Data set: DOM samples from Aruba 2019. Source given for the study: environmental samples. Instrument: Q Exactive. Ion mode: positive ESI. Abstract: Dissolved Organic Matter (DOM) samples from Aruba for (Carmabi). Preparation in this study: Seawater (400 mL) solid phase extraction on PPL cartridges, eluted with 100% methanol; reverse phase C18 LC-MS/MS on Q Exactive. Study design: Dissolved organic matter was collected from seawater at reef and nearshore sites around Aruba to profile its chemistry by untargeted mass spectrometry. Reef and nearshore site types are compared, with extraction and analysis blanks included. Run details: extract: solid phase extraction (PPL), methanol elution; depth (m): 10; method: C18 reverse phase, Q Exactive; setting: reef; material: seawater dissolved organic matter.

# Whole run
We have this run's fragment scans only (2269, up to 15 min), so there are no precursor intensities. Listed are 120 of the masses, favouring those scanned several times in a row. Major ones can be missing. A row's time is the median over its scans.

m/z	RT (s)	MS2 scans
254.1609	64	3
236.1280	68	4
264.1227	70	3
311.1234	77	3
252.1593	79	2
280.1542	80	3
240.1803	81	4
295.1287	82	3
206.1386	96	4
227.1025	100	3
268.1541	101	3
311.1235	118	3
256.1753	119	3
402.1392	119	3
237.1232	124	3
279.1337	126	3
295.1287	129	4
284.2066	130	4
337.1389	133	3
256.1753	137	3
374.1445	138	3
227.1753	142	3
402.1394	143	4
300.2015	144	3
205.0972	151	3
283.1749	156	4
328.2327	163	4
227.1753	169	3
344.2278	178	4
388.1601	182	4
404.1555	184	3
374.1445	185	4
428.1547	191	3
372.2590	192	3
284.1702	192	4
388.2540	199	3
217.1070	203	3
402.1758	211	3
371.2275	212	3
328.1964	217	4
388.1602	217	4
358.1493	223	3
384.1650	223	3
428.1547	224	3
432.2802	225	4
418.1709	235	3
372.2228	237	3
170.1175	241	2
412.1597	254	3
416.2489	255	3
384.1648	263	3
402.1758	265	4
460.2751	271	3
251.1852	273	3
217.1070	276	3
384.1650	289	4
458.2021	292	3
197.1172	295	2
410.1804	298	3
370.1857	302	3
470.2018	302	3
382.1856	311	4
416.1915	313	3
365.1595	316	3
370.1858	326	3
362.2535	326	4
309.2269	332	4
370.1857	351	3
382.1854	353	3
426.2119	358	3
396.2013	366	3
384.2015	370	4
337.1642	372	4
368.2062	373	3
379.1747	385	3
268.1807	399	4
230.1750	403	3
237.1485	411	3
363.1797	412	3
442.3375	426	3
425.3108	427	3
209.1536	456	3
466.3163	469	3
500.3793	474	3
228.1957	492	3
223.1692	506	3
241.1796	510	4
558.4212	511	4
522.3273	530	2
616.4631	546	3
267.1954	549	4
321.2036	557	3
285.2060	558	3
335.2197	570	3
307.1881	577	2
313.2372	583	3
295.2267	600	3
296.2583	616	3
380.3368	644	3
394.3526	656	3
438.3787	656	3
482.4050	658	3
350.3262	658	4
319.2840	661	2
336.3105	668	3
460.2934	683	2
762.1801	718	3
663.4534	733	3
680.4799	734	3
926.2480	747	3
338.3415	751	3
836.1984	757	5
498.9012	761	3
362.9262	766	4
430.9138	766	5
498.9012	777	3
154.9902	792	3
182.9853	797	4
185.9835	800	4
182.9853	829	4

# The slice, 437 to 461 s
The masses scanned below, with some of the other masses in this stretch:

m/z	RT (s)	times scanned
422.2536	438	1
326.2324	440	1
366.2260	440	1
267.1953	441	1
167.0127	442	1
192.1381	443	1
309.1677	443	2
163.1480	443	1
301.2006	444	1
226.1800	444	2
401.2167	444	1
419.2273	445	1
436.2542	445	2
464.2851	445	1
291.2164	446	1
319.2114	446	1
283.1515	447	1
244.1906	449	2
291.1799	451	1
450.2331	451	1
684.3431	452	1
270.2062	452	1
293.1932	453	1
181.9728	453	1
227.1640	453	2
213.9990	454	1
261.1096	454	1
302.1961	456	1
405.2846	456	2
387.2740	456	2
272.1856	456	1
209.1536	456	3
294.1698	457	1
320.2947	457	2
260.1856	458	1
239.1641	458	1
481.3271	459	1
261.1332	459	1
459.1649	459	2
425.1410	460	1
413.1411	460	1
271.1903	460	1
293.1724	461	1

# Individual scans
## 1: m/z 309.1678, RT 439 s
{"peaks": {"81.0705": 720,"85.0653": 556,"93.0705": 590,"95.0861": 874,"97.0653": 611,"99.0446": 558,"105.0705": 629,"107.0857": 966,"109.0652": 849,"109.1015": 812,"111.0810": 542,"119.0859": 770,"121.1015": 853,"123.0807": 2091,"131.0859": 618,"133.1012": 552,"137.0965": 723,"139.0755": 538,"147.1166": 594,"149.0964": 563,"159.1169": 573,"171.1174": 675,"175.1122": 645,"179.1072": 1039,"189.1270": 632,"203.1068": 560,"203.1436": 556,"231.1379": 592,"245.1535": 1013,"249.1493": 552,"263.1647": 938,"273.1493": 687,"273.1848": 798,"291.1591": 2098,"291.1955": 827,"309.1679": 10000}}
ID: Ion formula probably C15H26NaO5+. May be an in-source fragment. Estimated probability 0.88.
Peak formulas, by exact mass:
- m/z 309.1679 C15H26NaO5+ (precursor)
- m/z 249.1493 C15H21O3+
- m/z 231.1379 C15H19O2+
- m/z 203.1436 C14H19O+
- m/z 203.1068 C13H15O2+
- m/z 189.1270 C13H17O+
- m/z 179.1072 C11H15O2+
- m/z 175.1122 C12H15O+
- m/z 171.1174 C13H15+
- m/z 159.1169 C12H15+
- m/z 149.0964 C10H13O+
- m/z 147.1166 C11H15+
- m/z 139.0755 C8H11O2+
- m/z 137.0965 C9H13O+
- m/z 133.1012 C10H13+
- m/z 131.0859 C10H11+
- m/z 123.0807 C8H11O+
- m/z 121.1015 C9H13+
- m/z 119.0859 C9H11+
- m/z 111.0810 C7H11O+
- m/z 109.1015 C8H13+
- m/z 109.0652 C7H9O+
- m/z 107.0857 C8H11+
- m/z 105.0705 C8H9+
- m/z 99.0446 C5H7O2+
- m/z 97.0653 C6H9O+
- m/z 95.0861 C7H11+
- m/z 93.0705 C7H9+
- m/z 85.0653 C5H9O+
- m/z 81.0705 C6H9+

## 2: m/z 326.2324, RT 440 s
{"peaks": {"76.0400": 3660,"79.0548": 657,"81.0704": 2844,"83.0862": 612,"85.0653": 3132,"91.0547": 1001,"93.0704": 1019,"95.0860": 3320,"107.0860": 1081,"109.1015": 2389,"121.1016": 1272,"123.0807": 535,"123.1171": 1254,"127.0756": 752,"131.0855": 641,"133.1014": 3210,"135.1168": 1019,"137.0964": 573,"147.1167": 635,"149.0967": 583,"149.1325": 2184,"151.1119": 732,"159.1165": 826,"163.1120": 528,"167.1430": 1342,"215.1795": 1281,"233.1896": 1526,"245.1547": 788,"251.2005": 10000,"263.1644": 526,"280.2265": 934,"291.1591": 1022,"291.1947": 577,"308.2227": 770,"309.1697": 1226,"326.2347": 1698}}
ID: Tentatively the lipid FA 16:2;O amide of glycine (C18H31NO4, [M+H]+). Estimated probability 0.69.
Peak formulas, by exact mass:
- m/z 326.2347 C18H32NO4+ (precursor)
- m/z 308.2227 C18H30NO3+
- m/z 263.1644 C16H23O3+
- m/z 251.2005 C16H27O2+
- m/z 245.1547 C16H21O2+
- m/z 233.1896 C16H25O+
- m/z 215.1795 C16H23+
- m/z 167.1430 C11H19O+
- m/z 163.1120 C11H15O+
- m/z 159.1165 C12H15+
- m/z 151.1119 C10H15O+
- m/z 149.1325 C11H17+
- m/z 149.0967 C10H13O+
- m/z 147.1167 C11H15+
- m/z 137.0964 C9H13O+
- m/z 135.1168 C10H15+
- m/z 133.1014 C10H13+
- m/z 131.0855 C10H11+
- m/z 127.0756 C7H11O2+
- m/z 123.1171 C9H15+
- m/z 123.0807 C8H11O+
- m/z 121.1016 C9H13+
- m/z 109.1015 C8H13+
- m/z 107.0860 C8H11+
- m/z 95.0860 C7H11+
- m/z 93.0704 C7H9+
- m/z 91.0547 C7H7+
- m/z 85.0653 C5H9O+
- m/z 83.0862 C6H11+
- m/z 81.0704 C6H9+
- m/z 79.0548 C6H7+
- m/z 76.0400 C2H6NO2+

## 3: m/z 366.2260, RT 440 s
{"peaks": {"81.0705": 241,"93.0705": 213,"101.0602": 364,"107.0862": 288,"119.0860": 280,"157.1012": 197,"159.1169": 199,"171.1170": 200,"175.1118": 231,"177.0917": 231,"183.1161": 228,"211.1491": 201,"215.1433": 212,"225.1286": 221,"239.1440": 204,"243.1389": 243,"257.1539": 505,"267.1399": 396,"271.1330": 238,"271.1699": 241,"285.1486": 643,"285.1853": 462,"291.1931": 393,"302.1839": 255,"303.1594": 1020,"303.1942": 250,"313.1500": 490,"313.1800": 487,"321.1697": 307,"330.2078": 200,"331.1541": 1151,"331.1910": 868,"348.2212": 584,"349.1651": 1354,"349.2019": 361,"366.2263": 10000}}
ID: Likely formula C20H28O5 ([M+NH4]+, ion C20H32NO5+). Estimated probability 0.95.
Peak formulas, by exact mass:
- m/z 366.2263 C20H32NO5+ (precursor)
- m/z 349.2019 C20H29O5+
- m/z 331.1910 C20H27O4+
- m/z 330.2078 C20H28NO3+
- m/z 321.1697 C18H25O5+
- m/z 313.1800 C20H25O3+
- m/z 303.1594 C18H23O4+
- m/z 285.1853 C19H25O2+
- m/z 285.1486 C18H21O3+
- m/z 271.1699 C18H23O2+
- m/z 271.1330 C17H19O3+
- m/z 257.1539 C17H21O2+
- m/z 239.1440 C17H19O+
- m/z 215.1433 C15H19O+
- m/z 177.0917 C11H13O2+
- m/z 175.1118 C12H15O+
- m/z 171.1170 C13H15+
- m/z 159.1169 C12H15+
- m/z 157.1012 C12H13+
- m/z 119.0860 C9H11+
- m/z 107.0862 C8H11+
- m/z 101.0602 C5H9O2+
- m/z 93.0705 C7H9+
- m/z 81.0705 C6H9+

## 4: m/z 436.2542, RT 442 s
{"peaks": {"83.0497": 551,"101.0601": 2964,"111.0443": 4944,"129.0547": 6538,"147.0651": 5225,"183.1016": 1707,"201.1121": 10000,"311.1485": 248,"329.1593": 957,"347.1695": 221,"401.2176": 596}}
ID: [M+NH4]+ of C20H34O9, probably (AA-BD)2 linear, O=C(O)CCCCC(=O)OCCCCOC(=O)CCCCC(=O)OCCCCO. Estimated probability 0.82.
Peak formulas, by exact mass:
- m/z 401.2176 C20H33O8+
- m/z 201.1121 C10H17O4+
- m/z 183.1016 C10H15O3+
- m/z 147.0651 C6H11O4+ (*OC(=O)CCCCC(=O)O)
- m/z 129.0547 C6H9O3+
- m/z 111.0443 C6H7O2+
- m/z 101.0601 C5H9O2+ (*CCCCC(=O)O)
- m/z 83.0497 C5H7O+
Ranked candidates for C20H34O9 [M+NH4]+:
- 0.82 (AA-BD)2 linear, O=C(O)CCCCC(=O)OCCCCOC(=O)CCCCC(=O)OCCCCO
- 0.18 other

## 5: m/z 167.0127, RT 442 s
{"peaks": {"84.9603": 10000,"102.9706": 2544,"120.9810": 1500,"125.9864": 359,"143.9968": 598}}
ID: Likely inorganic or metal-containing ion. Estimated probability 0.80.

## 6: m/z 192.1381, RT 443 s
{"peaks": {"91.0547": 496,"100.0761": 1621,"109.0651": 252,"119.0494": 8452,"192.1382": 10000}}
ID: [M+H]+ of C12H17NO, probably DEET, CCN(CC)C(=O)c1cccc(C)c1. Estimated probability 0.73. Class: Benzene and substituted derivatives.
Peak formulas, by exact mass:
- m/z 192.1382 C12H18NO+ (precursor)
- m/z 119.0494 C8H7O+ (*C(=O)c1cccc(C)c1)
- m/z 100.0761 C5H10NO+ (*C(=O)N(CC)CC)
- m/z 91.0547 C7H7+ (*c1cccc(C)c1)
Ranked candidates for C12H17NO [M+H]+:
- 0.73 DEET, CCN(CC)C(=O)c1cccc(C)c1
- 0.27 other

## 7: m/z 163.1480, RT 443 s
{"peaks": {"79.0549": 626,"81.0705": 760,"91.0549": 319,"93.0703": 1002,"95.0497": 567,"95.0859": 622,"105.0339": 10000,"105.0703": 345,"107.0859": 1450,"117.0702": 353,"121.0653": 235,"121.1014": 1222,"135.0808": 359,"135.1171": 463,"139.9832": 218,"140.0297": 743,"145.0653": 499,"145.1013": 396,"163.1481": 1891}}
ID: The ion is C12H19+. May be an in-source fragment.

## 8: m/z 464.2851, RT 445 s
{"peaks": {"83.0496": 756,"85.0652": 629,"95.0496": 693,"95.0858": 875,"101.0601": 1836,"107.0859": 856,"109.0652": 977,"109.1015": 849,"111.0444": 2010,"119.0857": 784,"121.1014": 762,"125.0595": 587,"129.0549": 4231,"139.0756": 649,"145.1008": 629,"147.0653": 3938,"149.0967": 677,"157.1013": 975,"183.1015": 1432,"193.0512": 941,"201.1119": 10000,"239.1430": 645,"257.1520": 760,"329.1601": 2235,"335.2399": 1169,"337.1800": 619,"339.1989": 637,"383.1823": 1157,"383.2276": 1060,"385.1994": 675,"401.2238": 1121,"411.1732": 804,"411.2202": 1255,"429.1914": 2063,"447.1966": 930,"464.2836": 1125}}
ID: Likely formula C22H38O9 ([M+NH4]+, ion C22H42NO9+). Estimated probability 0.84.
Peak formulas, by exact mass:
- m/z 464.2836 C22H42NO9+ (precursor)
- m/z 383.2276 C17H35O9+
- m/z 239.1430 C17H19O+
- m/z 201.1119 C10H17O4+
- m/z 183.1015 C10H15O3+
- m/z 157.1013 C12H13+
- m/z 149.0967 C10H13O+
- m/z 147.0653 C6H11O4+
- m/z 145.1008 C11H13+
- m/z 139.0756 C8H11O2+
- m/z 129.0549 C6H9O3+
- m/z 125.0595 C7H9O2+
- m/z 121.1014 C9H13+
- m/z 119.0857 C9H11+
- m/z 111.0444 C6H7O2+
- m/z 109.1015 C8H13+
- m/z 109.0652 C7H9O+
- m/z 107.0859 C8H11+
- m/z 101.0601 C5H9O2+
- m/z 95.0858 C7H11+
- m/z 95.0496 C6H7O+
- m/z 85.0652 C5H9O+
- m/z 83.0496 C5H7O+

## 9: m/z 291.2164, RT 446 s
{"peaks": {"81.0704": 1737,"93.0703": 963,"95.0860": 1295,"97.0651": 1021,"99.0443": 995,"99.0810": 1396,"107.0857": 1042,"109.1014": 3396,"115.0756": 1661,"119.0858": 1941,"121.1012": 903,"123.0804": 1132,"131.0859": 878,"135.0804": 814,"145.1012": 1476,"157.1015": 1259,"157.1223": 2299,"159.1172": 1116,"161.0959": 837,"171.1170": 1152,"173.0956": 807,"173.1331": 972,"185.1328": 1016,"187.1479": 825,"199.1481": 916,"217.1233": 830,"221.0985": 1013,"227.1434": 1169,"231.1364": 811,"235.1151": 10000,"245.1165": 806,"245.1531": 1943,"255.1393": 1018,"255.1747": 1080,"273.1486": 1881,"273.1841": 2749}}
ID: Ion formula probably C15H31O5+. The call may need more than this one scan.

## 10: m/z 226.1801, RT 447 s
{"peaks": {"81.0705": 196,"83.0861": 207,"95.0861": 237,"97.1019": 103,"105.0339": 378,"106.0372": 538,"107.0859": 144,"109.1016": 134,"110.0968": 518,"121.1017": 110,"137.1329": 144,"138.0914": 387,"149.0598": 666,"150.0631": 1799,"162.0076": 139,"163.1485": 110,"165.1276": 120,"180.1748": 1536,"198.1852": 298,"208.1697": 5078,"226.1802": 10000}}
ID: The ion is C13H24NO2+. A better scan would help confirm this. Estimated probability 0.96.
Peak formulas, by exact mass:
- m/z 226.1802 C13H24NO2+ (precursor)
- m/z 208.1697 C13H22NO+
- m/z 198.1852 C12H24NO+
- m/z 180.1748 C12H22N+
- m/z 138.0914 C8H12NO+
- m/z 110.0968 C7H12N+
- m/z 105.0339 C7H5O+
- m/z 95.0861 C7H11+
- m/z 83.0861 C6H11+

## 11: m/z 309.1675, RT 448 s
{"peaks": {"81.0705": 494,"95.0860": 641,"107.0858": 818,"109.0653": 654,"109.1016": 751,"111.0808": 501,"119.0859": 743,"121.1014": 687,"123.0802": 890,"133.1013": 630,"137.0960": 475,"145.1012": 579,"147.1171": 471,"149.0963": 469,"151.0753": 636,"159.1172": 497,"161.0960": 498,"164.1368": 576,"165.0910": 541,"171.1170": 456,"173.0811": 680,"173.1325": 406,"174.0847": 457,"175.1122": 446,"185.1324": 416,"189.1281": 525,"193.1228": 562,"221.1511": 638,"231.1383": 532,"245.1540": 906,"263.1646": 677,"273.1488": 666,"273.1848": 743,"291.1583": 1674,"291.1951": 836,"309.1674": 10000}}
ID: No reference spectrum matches. No confident formula. Precursor loses H2O to 291.1583. Small ions: 173.1325 C13H17+, 173.0811 C8H13O4+, 171.1170 C13H15+, 159.1172 C12H15+, 147.1171 C11H15+, 145.1012 C11H13+, 137.0960 C9H13O+, 133.1013 C10H13+, 121.1014 C9H13+, 119.0859 C9H11+, 111.0808 C7H11O+, 109.1016 C8H13+, 109.0653 C7H9O+, 107.0858 C8H11+, 95.0860 C7H11+, 81.0705 C6H9+.

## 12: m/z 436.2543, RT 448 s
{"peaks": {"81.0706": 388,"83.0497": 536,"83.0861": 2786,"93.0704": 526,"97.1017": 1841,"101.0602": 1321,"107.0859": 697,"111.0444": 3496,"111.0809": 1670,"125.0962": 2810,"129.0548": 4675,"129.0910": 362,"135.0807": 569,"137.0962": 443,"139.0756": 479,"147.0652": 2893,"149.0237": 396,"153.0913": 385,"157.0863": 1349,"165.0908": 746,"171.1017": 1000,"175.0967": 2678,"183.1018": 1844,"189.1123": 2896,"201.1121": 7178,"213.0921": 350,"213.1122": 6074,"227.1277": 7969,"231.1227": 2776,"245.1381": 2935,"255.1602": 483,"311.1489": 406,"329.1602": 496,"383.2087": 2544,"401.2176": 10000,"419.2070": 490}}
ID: [M+NH4]+ of C20H34O9; best candidate, uncertain: (AA-BD)2 linear, O=C(O)CCCCC(=O)OCCCCOC(=O)CCCCC(=O)OCCCCO. Estimated probability 0.59.
Peak formulas, by exact mass:
- m/z 401.2176 C20H33O8+
- m/z 255.1602 C14H23O4+
- m/z 245.1381 C12H21O5+
- m/z 231.1227 C11H19O5+
- m/z 227.1277 C12H19O4+
- m/z 213.1122 C11H17O4+
- m/z 201.1121 C10H17O4+
- m/z 189.1123 C9H17O4+
- m/z 183.1018 C10H15O3+
- m/z 175.0967 C8H15O4+
- m/z 171.1017 C9H15O3+
- m/z 165.0908 C10H13O2+
- m/z 157.0863 C8H13O3+
- m/z 147.0652 C6H11O4+
- m/z 139.0756 C8H11O2+
- m/z 137.0962 C9H13O+
- m/z 135.0807 C9H11O+
- m/z 129.0548 C6H9O3+
- m/z 125.0962 C8H13O+
- m/z 111.0809 C7H11O+
- m/z 111.0444 C6H7O2+
- m/z 107.0859 C8H11+
- m/z 101.0602 C5H9O2+
- m/z 97.1017 C7H13+
- m/z 93.0704 C7H9+
- m/z 83.0861 C6H11+
- m/z 83.0497 C5H7O+
Ranked candidates for C20H34O9 [M+NH4]+:
- 0.59 (AA-BD)2 linear, O=C(O)CCCCC(=O)OCCCCOC(=O)CCCCC(=O)OCCCCO
- 0.41 other

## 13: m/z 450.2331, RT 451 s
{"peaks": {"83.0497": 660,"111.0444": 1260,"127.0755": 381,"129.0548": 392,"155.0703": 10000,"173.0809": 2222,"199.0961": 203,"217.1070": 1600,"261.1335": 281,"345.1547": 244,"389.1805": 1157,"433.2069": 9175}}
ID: [M+NH4]+ of C20H32O10, probably 1,4,7,14,17,20-hexaoxacyclohexacosane-8,13,21,26-tetrone, O=C1CCCCC(=O)OCCOCCOC(=O)CCCCC(=O)OCCOCCO1. Estimated probability 0.73. Class: Carboxylic acids and derivatives.
Peak formulas, by exact mass:
- m/z 433.2069 C20H33O10+
- m/z 389.1805 C18H29O9+
- m/z 217.1070 C10H17O5+
- m/z 173.0809 C8H13O4+
- m/z 155.0703 C8H11O3+
- m/z 111.0444 C6H7O2+
- m/z 83.0497 C5H7O+
Ranked candidates for C20H32O10 [M+NH4]+:
- 0.73 1,4,7,14,17,20-hexaoxacyclohexacosane-8,13,21,26-tetrone, O=C1CCCCC(=O)OCCOCCOC(=O)CCCCC(=O)OCCOCCO1
- 0.27 other

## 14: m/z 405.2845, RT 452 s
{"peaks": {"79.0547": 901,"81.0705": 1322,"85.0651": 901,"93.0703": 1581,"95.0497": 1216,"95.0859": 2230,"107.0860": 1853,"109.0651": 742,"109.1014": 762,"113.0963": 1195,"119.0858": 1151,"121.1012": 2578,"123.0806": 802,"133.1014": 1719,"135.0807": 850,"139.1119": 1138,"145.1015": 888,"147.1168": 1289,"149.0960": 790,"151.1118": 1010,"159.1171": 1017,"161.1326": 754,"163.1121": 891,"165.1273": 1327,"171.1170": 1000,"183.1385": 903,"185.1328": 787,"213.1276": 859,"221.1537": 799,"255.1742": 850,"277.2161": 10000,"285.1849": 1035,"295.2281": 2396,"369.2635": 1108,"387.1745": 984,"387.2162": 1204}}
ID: Tentatively the lipid MG 18:1;O3 (C21H40O7, [M+H]+). Estimated probability 0.51.
Peak formulas, by exact mass:
- m/z 369.2635 C21H37O5+
- m/z 295.2281 C18H31O3+
- m/z 277.2161 C18H29O2+
- m/z 221.1537 C14H21O2+
- m/z 213.1276 C15H17O+
- m/z 185.1328 C14H17+
- m/z 183.1385 C11H19O2+
- m/z 171.1170 C13H15+
- m/z 165.1273 C11H17O+
- m/z 163.1121 C11H15O+
- m/z 161.1326 C12H17+
- m/z 159.1171 C12H15+
- m/z 151.1118 C10H15O+
- m/z 149.0960 C10H13O+
- m/z 147.1168 C11H15+
- m/z 145.1015 C11H13+
- m/z 139.1119 C9H15O+
- m/z 135.0807 C9H11O+
- m/z 133.1014 C10H13+
- m/z 123.0806 C8H11O+
- m/z 121.1012 C9H13+
- m/z 119.0858 C9H11+
- m/z 113.0963 C7H13O+
- m/z 109.1014 C8H13+
- m/z 109.0651 C7H9O+
- m/z 107.0860 C8H11+
- m/z 95.0859 C7H11+
- m/z 95.0497 C6H7O+
- m/z 93.0703 C7H9+
- m/z 85.0651 C5H9O+
- m/z 81.0705 C6H9+
- m/z 79.0547 C6H7+

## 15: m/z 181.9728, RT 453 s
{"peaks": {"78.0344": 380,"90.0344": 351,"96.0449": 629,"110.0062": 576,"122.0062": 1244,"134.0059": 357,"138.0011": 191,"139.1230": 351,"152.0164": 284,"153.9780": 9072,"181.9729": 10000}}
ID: Likely formula C7H3NOS2 ([M+H]+, ion C7H4NOS2+). Estimated probability 0.78.
Peak formulas, by exact mass:
- m/z 181.9729 C7H4NOS2+ (precursor)
- m/z 153.9780 C6H4NS2+
- m/z 122.0062 C6H4NS+
- m/z 110.0062 C5H4NS+
- m/z 78.0344 C5H4N+

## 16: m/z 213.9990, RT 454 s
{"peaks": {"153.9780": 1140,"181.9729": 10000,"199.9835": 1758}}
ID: Likely formula C8H7NO2S2 ([M+H]+, ion C8H8NO2S2+). Estimated probability 0.81.
Peak formulas, by exact mass:
- m/z 199.9835 C7H6NO2S2+
- m/z 181.9729 C7H4NOS2+
- m/z 153.9780 C6H4NS2+

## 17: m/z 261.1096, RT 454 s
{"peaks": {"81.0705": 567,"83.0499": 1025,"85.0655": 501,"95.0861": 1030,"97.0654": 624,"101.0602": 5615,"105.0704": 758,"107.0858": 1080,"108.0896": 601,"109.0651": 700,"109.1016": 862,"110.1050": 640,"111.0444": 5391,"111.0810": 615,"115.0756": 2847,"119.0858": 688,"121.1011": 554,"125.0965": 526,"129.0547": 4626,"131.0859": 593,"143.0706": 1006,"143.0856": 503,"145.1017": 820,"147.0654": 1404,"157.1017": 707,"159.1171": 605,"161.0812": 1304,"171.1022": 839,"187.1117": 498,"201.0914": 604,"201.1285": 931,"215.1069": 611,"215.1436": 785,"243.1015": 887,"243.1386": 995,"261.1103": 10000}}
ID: Likely formula C13H18O4 ([M+Na]+, ion C13H18NaO4+). Estimated probability 0.87.
Peak formulas, by exact mass:
- m/z 261.1103 C13H18NaO4+ (precursor)
- m/z 201.0914 C13H13O2+
- m/z 187.1117 C13H15O+
- m/z 171.1022 C9H15O3+
- m/z 161.0812 C7H13O4+
- m/z 159.1171 C12H15+
- m/z 157.1017 C12H13+
- m/z 147.0654 C6H11O4+
- m/z 145.1017 C11H13+
- m/z 143.0856 C11H11+
- m/z 143.0706 C7H11O3+
- m/z 131.0859 C10H11+
- m/z 129.0547 C6H9O3+
- m/z 125.0965 C8H13O+
- m/z 121.1011 C9H13+
- m/z 119.0858 C9H11+
- m/z 115.0756 C6H11O2+
- m/z 111.0810 C7H11O+
- m/z 111.0444 C6H7O2+
- m/z 109.1016 C8H13+
- m/z 109.0651 C7H9O+
- m/z 107.0858 C8H11+
- m/z 105.0704 C8H9+
- m/z 101.0602 C5H9O2+
- m/z 97.0654 C6H9O+
- m/z 95.0861 C7H11+
- m/z 85.0655 C5H9O+
- m/z 83.0499 C5H7O+
- m/z 81.0705 C6H9+

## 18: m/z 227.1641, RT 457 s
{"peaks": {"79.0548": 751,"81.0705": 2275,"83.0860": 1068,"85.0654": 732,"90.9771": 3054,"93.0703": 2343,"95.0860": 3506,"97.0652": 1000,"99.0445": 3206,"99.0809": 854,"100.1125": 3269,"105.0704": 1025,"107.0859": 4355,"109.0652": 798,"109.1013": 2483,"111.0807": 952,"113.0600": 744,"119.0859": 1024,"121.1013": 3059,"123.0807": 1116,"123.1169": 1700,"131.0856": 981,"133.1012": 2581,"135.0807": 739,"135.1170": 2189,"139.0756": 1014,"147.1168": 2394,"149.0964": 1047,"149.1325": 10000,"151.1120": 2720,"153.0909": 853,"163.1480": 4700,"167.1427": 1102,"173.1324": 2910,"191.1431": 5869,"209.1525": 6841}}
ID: Likely formula C13H22O3 ([M+H]+, ion C13H23O3+). Estimated probability 0.85.
Peak formulas, by exact mass:
- m/z 191.1431 C13H19O+
- m/z 173.1324 C13H17+
- m/z 167.1427 C11H19O+
- m/z 163.1480 C12H19+
- m/z 153.0909 C9H13O2+
- m/z 151.1120 C10H15O+
- m/z 149.1325 C11H17+
- m/z 149.0964 C10H13O+
- m/z 147.1168 C11H15+
- m/z 139.0756 C8H11O2+
- m/z 135.1170 C10H15+
- m/z 133.1012 C10H13+
- m/z 131.0856 C10H11+
- m/z 123.1169 C9H15+
- m/z 123.0807 C8H11O+
- m/z 121.1013 C9H13+
- m/z 119.0859 C9H11+
- m/z 113.0600 C6H9O2+
- m/z 111.0807 C7H11O+
- m/z 109.1013 C8H13+
- m/z 109.0652 C7H9O+
- m/z 107.0859 C8H11+
- m/z 105.0704 C8H9+
- m/z 99.0809 C6H11O+
- m/z 99.0445 C5H7O2+
- m/z 97.0652 C6H9O+
- m/z 95.0860 C7H11+
- m/z 93.0703 C7H9+
- m/z 85.0654 C5H9O+
- m/z 83.0860 C6H11+
- m/z 81.0705 C6H9+
- m/z 79.0548 C6H7+
Ranked candidates for C13H22O3 [M+H]+:
- 0.20 tridecane-2,7,12-trione, CC(=O)CCCCC(=O)CCCCC(C)=O
- 0.80 other

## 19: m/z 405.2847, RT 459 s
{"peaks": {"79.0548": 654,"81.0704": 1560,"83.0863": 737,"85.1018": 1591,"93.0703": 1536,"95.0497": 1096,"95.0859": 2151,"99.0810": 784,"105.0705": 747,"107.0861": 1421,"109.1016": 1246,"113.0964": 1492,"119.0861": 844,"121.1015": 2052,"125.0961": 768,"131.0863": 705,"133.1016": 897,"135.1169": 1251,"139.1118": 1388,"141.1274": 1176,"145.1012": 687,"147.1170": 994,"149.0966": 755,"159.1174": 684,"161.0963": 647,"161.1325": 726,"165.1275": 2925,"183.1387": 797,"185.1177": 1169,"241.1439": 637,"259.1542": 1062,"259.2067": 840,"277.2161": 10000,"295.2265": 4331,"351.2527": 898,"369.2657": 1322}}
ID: Tentatively the lipid MG 18:1;O3 (C21H40O7, [M+H]+). Estimated probability 0.53.
Peak formulas, by exact mass:
- m/z 351.2527 C21H35O4+
- m/z 295.2265 C18H31O3+
- m/z 277.2161 C18H29O2+
- m/z 259.2067 C18H27O+
- m/z 259.1542 C13H23O5+
- m/z 185.1177 C10H17O3+
- m/z 183.1387 C11H19O2+
- m/z 165.1275 C11H17O+
- m/z 161.1325 C12H17+
- m/z 161.0963 C11H13O+
- m/z 159.1174 C12H15+
- m/z 149.0966 C10H13O+
- m/z 147.1170 C11H15+
- m/z 145.1012 C11H13+
- m/z 141.1274 C9H17O+
- m/z 139.1118 C9H15O+
- m/z 135.1169 C10H15+
- m/z 133.1016 C10H13+
- m/z 131.0863 C10H11+
- m/z 125.0961 C8H13O+
- m/z 121.1015 C9H13+
- m/z 119.0861 C9H11+
- m/z 113.0964 C7H13O+
- m/z 109.1016 C8H13+
- m/z 107.0861 C8H11+
- m/z 105.0705 C8H9+
- m/z 99.0810 C6H11O+
- m/z 95.0859 C7H11+
- m/z 95.0497 C6H7O+
- m/z 93.0703 C7H9+
- m/z 85.1018 C6H13+
- m/z 83.0863 C6H11+
- m/z 81.0704 C6H9+
- m/z 79.0548 C6H7+

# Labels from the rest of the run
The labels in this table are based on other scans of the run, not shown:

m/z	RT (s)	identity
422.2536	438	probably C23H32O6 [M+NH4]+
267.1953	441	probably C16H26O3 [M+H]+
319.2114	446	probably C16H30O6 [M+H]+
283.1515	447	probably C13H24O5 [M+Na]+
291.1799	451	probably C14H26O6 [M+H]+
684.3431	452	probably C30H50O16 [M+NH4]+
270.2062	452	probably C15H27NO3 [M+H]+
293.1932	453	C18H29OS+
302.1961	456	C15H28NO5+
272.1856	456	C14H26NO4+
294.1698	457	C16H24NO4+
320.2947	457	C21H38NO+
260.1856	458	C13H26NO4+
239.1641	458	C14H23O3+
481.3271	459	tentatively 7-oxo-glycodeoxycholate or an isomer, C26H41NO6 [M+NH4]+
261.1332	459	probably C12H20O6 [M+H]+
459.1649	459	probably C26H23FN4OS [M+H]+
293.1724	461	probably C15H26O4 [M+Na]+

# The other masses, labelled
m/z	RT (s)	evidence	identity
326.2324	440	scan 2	tentatively FA 16:2;O amide of glycine, C18H31NO4 [M+H]+
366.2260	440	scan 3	probably C20H28O5 [M+NH4]+
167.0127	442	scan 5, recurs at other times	probably an inorganic or metal-containing ion (perhaps background, or a peak's tail)
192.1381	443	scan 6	likely DEET, C12H17NO [M+H]+
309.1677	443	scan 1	tentatively C15H26NaO5+
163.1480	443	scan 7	probably C12H19+
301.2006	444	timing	probably [M+H-H2O]+ of the molecule that gives 319.2114 (C16H30O6)
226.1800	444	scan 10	probably C13H24NO2+
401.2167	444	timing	probably [M+H-H2O]+ of the molecule that gives 436.2542 (likely (AA-BD)2 linear), usually a lab contaminant
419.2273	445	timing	probably [M+H]+ of the molecule that gives 436.2542 (likely (AA-BD)2 linear), usually a lab contaminant
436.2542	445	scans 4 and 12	likely (AA-BD)2 linear, C20H34O9 [M+NH4]+, usually a lab contaminant
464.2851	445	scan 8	probably C22H38O9 [M+NH4]+
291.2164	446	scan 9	tentatively C15H31O5+
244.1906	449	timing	probably [M+NH4]+ of the molecule that gives 227.1640 (C13H22O3)
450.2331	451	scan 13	likely 1,4,7,14,17,20-hexaoxacyclohexacosane-8,13,21,26-tetrone, C20H32O10 [M+NH4]+, usually a lab contaminant
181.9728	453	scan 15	probably C7H3NOS2 [M+H]+
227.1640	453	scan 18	probably C13H22O3 [M+H]+
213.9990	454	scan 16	probably C8H7NO2S2 [M+H]+
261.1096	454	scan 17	probably C13H18O4 [M+Na]+
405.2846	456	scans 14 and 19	tentatively MG 18:1;O3, C21H40O7 [M+H]+
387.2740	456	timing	probably [M+H-H2O]+ of the molecule that gives 405.2846 (tentatively MG 18:1;O3)
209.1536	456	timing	probably [M+H-H2O]+ of the molecule that gives 227.1640 (C13H22O3)
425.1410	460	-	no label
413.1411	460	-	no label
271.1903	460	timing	probably [M+H]+ of the molecule that gives 293.1724 (C15H26O4)

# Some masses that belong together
- At 445 s, 3 masses probably come from one molecule, likely (AA-BD)2 linear (C20H34O9), usually a lab contaminant: 436.2542 [M+NH4]+, 419.2273 [M+H]+ and 401.2167 [M+H-H2O]+.
- At 446 s, 2 masses probably come from one molecule, C16H30O6: 319.2114 [M+H]+ and 301.2006 [M+H-H2O]+.
- At 453 s, 3 masses probably come from one molecule, C13H22O3: 227.1640 [M+H]+, 244.1906 [M+NH4]+ and 209.1536 [M+H-H2O]+.
- At 456 s, 2 masses probably come from one molecule, tentatively MG 18:1;O3 (C21H40O7): 405.2846 [M+H]+ and 387.2740 [M+H-H2O]+.
- At 461 s, 2 masses probably come from one molecule, C15H26O4: 293.1724 [M+Na]+ and 271.1903 [M+H]+.